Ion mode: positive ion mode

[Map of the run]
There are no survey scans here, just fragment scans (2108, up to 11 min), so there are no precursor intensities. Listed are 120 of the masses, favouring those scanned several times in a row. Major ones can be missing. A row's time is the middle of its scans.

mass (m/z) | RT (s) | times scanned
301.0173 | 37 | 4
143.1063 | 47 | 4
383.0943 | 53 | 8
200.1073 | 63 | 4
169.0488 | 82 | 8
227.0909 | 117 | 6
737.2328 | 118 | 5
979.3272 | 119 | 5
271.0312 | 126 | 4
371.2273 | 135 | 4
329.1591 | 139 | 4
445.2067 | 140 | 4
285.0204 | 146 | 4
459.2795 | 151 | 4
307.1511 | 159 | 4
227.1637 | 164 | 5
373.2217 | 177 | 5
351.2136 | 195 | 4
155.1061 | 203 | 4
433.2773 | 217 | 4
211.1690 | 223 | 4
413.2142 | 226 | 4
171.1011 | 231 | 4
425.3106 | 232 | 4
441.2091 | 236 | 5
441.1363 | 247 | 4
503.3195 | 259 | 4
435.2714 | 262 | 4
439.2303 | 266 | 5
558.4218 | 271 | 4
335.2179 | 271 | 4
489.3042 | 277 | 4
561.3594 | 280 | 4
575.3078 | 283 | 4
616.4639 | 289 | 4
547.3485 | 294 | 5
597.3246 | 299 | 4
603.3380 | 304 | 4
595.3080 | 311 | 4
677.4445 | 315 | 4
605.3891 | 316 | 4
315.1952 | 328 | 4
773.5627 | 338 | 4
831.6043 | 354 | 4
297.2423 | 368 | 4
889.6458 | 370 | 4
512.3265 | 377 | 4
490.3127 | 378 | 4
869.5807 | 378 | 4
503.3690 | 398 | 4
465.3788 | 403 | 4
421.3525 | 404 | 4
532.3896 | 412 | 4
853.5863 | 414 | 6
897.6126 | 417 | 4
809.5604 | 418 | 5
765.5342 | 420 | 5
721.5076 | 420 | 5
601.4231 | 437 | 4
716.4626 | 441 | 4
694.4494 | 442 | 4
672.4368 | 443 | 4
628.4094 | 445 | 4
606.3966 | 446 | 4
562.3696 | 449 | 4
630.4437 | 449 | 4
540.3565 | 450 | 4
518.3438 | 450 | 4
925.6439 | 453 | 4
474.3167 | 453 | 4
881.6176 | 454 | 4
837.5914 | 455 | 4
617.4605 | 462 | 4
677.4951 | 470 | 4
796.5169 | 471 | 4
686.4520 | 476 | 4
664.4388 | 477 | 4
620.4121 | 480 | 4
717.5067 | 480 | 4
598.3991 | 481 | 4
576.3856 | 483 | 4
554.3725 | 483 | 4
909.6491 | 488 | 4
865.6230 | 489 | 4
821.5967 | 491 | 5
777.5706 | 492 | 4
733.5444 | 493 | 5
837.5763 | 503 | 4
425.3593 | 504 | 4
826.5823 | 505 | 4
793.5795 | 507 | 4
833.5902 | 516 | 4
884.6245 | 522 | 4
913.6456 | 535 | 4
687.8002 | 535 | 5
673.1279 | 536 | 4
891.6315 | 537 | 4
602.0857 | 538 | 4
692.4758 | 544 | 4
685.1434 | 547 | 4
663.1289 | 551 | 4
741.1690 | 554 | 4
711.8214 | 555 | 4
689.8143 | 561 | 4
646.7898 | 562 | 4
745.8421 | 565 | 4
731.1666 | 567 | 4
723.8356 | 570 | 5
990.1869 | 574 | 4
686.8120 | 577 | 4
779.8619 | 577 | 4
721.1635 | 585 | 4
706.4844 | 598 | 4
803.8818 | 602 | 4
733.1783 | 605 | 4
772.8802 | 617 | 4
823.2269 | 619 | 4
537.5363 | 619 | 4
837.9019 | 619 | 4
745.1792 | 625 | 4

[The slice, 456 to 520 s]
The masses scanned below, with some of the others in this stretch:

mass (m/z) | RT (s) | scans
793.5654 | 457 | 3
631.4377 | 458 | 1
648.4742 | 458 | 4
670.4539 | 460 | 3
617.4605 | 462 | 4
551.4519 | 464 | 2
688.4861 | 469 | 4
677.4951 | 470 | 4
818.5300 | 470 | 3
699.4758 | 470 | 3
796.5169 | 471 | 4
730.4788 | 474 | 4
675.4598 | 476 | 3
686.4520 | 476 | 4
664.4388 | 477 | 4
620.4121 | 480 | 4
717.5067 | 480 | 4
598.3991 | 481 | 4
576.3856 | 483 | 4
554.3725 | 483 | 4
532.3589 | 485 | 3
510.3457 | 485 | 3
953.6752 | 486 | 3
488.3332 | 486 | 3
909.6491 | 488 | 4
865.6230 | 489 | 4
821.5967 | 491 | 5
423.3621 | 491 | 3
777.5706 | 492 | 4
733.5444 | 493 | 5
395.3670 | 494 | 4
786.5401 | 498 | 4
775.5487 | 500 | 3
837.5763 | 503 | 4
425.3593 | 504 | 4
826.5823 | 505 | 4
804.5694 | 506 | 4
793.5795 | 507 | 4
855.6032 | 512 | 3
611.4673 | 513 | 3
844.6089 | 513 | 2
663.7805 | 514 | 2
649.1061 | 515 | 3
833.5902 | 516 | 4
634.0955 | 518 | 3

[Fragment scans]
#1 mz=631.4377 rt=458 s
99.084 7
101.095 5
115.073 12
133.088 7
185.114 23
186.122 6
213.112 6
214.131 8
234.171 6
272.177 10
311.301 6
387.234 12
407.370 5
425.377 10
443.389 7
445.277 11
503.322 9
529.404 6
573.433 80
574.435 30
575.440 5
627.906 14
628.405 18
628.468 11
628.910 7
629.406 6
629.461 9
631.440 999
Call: [M+Na]+ of C32H64O10; a weak lead is CCCCCCCCCCCCCCCCOCCOCCOCCOCCOCCOCCOCCOCC(=O)O or something close to it. This scan alone may not settle the call.
Annotated peaks: 185.114 C8H18NaO3+ | 213.112 C11H17O4+ | 272.177 C18H24O2+• | 387.234 C18H36NaO7+ | 425.377 C30H49O+ | 443.389 C30H51O2+ | 445.277 C21H42NaO8+ | 631.440 precursor

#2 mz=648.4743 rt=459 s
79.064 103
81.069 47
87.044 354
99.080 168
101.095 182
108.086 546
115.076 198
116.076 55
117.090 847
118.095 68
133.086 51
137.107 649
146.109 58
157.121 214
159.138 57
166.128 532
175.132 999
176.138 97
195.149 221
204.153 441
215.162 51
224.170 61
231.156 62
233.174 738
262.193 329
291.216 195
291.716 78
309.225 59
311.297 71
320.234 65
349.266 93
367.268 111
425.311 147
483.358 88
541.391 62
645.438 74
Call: Small ions: 159.138 C9H19O2+, 137.107 C8H13N2+, 133.086 C6H13O3+, 99.080 C6H11O+, 87.044 C4H7O2+. Formula: undetermined. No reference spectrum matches.

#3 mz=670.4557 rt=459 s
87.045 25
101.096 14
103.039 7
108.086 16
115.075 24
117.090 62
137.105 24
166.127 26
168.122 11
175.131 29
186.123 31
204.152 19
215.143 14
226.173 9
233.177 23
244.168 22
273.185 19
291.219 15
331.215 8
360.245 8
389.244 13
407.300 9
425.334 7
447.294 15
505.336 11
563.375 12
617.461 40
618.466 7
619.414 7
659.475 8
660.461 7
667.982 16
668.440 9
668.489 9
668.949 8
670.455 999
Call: Small ions: 115.075 C6H11O2+, 103.039 C4H7O3+, 101.096 C6H13O+. Formula: undetermined. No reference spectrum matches.

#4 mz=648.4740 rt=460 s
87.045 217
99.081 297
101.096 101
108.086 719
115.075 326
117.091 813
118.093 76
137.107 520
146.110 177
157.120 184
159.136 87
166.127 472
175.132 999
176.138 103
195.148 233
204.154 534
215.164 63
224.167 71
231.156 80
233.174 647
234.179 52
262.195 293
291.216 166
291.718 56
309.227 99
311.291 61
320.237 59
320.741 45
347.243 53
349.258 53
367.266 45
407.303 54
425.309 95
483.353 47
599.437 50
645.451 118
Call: Small ions: 137.107 C8H13N2+, 115.075 C6H11O2+, 101.096 C6H13O+. Formula: undetermined. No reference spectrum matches.

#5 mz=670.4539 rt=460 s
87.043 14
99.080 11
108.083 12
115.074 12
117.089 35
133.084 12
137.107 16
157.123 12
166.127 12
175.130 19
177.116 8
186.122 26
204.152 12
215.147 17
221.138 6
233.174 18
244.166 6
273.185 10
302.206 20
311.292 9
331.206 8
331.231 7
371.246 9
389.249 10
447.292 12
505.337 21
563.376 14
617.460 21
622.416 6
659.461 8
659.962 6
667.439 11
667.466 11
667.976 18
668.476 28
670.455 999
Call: Small ions: 137.107 C8H13N2+, 99.080 C6H11O+. Formula: undetermined. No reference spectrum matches.

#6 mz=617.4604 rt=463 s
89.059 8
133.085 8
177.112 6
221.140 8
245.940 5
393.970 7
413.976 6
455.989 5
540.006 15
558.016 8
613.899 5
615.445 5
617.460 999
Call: The ion is C32H66NaO9+. This ion alone may not settle the call.

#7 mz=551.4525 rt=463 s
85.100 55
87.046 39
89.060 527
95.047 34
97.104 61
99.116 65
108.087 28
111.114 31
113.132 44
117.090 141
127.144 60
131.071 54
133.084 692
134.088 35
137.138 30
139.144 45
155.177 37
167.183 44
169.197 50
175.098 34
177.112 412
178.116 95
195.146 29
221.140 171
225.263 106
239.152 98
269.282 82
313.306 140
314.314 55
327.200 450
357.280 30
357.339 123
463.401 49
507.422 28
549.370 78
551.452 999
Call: Ion C30H63O8+, likely [M+H]+ of C30H62O8; structure open. This scan alone may not settle the call.
Annotated peaks: 99.116 C7H15+ | 113.132 C8H17+ | 117.090 C6H13O2+ | 269.282 C18H37O+ | 327.200 C14H31O8+ | 463.401 C26H55O6+ | 507.422 C28H59O7+ | 551.452 precursor
Candidates for C30H62O8 [M+H]+, with the chance of each: CCCCCCCCCCCCCCCCOCCOCCOCCOCCOCCOCCOCCO 28% | not listed 72%

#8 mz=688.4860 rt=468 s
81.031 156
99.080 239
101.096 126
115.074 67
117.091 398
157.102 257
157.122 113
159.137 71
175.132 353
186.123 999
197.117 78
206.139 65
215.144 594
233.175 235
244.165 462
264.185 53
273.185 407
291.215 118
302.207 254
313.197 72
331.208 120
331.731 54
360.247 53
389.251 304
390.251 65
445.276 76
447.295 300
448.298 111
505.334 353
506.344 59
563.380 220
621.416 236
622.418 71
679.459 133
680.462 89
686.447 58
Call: Small ions: 157.122 C9H17O2+, 157.102 C12H13+. Formula: undetermined. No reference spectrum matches.

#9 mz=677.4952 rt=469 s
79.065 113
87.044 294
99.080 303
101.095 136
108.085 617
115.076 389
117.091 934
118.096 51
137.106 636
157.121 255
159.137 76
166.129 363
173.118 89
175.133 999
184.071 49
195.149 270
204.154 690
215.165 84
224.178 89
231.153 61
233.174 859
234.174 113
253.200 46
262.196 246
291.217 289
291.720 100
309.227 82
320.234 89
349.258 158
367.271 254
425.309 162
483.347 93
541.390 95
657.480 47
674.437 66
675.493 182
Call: Small ions: 137.106 C8H13N2+, 115.076 C6H11O2+, 87.044 C4H7O2+. Formula: undetermined. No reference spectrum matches.

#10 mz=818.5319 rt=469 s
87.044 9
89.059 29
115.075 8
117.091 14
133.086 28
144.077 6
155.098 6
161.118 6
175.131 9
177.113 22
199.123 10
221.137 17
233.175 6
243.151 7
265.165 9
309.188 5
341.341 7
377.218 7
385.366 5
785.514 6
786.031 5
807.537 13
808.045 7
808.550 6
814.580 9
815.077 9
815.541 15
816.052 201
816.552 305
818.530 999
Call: Ion formula probably C46H77NO9P+. This scan alone may not settle the call.

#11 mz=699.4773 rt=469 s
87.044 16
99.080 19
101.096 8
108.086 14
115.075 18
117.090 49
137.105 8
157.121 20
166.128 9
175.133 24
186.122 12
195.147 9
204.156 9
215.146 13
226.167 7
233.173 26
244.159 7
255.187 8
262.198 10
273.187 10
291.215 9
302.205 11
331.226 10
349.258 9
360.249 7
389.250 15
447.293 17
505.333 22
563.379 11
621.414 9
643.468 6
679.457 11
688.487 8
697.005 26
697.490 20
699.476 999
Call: Small ions: 115.075 C6H11O2+, 101.096 C6H13O+, 99.080 C6H11O+, 87.044 C4H7O2+. Formula: undetermined. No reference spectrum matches.

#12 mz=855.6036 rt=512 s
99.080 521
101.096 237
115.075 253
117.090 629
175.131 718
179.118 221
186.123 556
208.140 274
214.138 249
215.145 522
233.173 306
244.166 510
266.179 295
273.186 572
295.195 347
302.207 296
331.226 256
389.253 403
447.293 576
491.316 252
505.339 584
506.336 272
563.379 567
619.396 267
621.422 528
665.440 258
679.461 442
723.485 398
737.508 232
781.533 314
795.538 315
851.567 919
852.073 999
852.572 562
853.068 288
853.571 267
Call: Small ions: 115.075 C6H11O2+, 101.096 C6H13O+, 99.080 C6H11O+. Formula: undetermined. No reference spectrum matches.

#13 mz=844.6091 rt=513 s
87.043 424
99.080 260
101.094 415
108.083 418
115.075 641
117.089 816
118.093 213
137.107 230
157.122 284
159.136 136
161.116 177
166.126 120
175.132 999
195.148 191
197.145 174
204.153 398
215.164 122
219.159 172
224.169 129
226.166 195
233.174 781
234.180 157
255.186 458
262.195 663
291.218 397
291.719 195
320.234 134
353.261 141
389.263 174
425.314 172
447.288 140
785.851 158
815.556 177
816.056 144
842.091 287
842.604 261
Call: Small ions: 157.122 C9H17O2+, 137.107 C8H13N2+, 115.075 C6H11O2+. Formula: undetermined. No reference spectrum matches.

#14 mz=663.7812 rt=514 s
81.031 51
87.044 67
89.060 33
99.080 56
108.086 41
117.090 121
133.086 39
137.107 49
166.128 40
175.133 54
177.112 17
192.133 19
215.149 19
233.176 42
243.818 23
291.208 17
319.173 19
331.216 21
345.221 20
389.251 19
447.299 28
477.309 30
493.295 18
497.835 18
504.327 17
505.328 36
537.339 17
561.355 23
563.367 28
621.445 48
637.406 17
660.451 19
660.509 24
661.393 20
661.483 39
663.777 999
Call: Small ions: 137.107 C8H13N2+, 133.086 C6H13O3+, 89.060 C4H9O2+, 87.044 C4H7O2+. Formula: undetermined. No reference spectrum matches.

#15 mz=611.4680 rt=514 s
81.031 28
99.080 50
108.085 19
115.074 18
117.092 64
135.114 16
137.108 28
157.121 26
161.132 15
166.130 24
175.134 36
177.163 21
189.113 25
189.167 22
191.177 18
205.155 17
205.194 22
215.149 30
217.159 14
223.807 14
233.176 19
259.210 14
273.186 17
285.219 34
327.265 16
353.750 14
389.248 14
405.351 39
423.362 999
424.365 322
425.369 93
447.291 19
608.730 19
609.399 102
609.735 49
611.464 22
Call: Ion formula probably C39H63O5+. This scan alone may not settle the call.
Annotated peaks: 99.080 C6H11O+ | 117.092 C6H13O2+ | 423.362 C30H47O+ | 611.464 precursor

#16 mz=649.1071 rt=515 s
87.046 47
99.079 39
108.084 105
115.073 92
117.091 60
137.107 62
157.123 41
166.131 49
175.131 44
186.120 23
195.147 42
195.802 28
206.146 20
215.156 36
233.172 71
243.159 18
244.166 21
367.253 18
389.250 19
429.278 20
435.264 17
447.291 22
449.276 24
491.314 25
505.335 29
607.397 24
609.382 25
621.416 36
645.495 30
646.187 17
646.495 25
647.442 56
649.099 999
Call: Small ions: 137.107 C8H13N2+, 117.091 C6H13O2+. Formula: undetermined. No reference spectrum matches.

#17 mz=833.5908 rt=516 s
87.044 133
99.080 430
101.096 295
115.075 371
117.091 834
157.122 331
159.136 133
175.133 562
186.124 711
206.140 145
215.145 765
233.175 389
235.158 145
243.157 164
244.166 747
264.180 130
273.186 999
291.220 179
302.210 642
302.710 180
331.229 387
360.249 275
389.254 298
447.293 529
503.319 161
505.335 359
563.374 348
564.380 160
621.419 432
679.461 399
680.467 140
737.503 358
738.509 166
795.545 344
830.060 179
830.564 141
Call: Small ions: 115.075 C6H11O2+, 101.096 C6H13O+, 99.080 C6H11O+, 87.044 C4H7O2+. Formula: undetermined. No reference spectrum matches.

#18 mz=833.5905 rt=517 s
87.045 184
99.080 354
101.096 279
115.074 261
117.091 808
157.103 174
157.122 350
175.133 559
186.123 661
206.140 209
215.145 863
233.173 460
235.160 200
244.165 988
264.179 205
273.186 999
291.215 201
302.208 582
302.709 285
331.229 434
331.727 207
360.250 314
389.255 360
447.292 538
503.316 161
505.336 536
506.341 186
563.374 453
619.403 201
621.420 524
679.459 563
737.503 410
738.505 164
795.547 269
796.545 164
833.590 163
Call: Small ions: 117.091 C6H13O2+, 101.096 C6H13O+. Formula: undetermined. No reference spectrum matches.

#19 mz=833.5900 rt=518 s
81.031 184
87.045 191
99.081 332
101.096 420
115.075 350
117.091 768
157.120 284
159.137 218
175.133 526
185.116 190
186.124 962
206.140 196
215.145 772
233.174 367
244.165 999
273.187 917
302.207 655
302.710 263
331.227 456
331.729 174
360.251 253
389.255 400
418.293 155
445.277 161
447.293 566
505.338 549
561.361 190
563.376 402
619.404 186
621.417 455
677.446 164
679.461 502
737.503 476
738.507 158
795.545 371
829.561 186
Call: Small ions: 117.091 C6H13O2+, 115.075 C6H11O2+, 101.096 C6H13O+, 99.081 C6H11O+, 87.045 C4H7O2+. Formula: undetermined. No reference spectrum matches.

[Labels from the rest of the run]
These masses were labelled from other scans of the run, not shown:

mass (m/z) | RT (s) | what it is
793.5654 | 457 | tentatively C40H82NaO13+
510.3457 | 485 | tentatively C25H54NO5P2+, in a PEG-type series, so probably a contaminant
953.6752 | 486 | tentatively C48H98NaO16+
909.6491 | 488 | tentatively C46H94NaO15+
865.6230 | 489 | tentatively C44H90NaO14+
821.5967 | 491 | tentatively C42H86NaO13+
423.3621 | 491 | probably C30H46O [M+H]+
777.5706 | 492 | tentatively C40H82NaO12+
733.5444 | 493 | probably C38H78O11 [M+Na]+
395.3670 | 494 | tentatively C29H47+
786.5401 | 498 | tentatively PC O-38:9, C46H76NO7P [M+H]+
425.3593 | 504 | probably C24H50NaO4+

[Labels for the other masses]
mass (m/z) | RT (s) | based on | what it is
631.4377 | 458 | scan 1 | tentatively CCCCCCCCCCCCCCCCOCCOCCOCCOCCOCCOCCOCCOCC(=O)O or an isomer, C32H64O10 [M+Na]+, usually a lab contaminant
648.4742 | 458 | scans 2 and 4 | no label
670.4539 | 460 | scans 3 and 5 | no label
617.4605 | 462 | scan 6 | probably C32H66NaO9+
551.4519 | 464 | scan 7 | probably C30H62O8 [M+H]+
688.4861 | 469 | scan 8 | no label
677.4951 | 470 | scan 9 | no label
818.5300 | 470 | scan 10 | tentatively C46H77NO9P+, in a PEG-type series, so probably a contaminant
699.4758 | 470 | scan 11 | no label
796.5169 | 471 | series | probably a PEG-type polymer or detergent, one of a series with steps of C2H4O
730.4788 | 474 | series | probably a PEG-type polymer or detergent, one of a series with steps of C2H4O
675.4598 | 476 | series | probably a PEG-type polymer or detergent, one of a series with steps of C2H4O
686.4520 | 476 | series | probably a PEG-type polymer or detergent, one of a series with steps of C2H4O
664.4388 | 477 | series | probably a PEG-type polymer or detergent, one of a series with steps of C2H4O
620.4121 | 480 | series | probably a PEG-type polymer or detergent, one of a series with steps of C2H4O
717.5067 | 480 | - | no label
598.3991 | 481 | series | probably a PEG-type polymer or detergent, one of a series with steps of C2H4O
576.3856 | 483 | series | probably a PEG-type polymer or detergent, one of a series with steps of C2H4O
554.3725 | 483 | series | probably a PEG-type polymer or detergent, one of a series with steps of C2H4O
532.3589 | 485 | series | probably a PEG-type polymer or detergent, one of a series with steps of C2H4O
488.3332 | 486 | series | probably a PEG-type polymer or detergent, one of a series with steps of C2H4O
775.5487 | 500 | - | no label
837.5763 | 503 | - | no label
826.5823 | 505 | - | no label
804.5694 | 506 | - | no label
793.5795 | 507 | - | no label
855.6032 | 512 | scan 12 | no label
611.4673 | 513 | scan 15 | tentatively C39H63O5+
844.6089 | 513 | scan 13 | no label
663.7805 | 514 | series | probably a PEG-type polymer or detergent, one of a series with steps of C2H4O
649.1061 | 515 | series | probably a PEG-type polymer or detergent, one of a series with steps of C2H4O
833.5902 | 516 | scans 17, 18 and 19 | no label
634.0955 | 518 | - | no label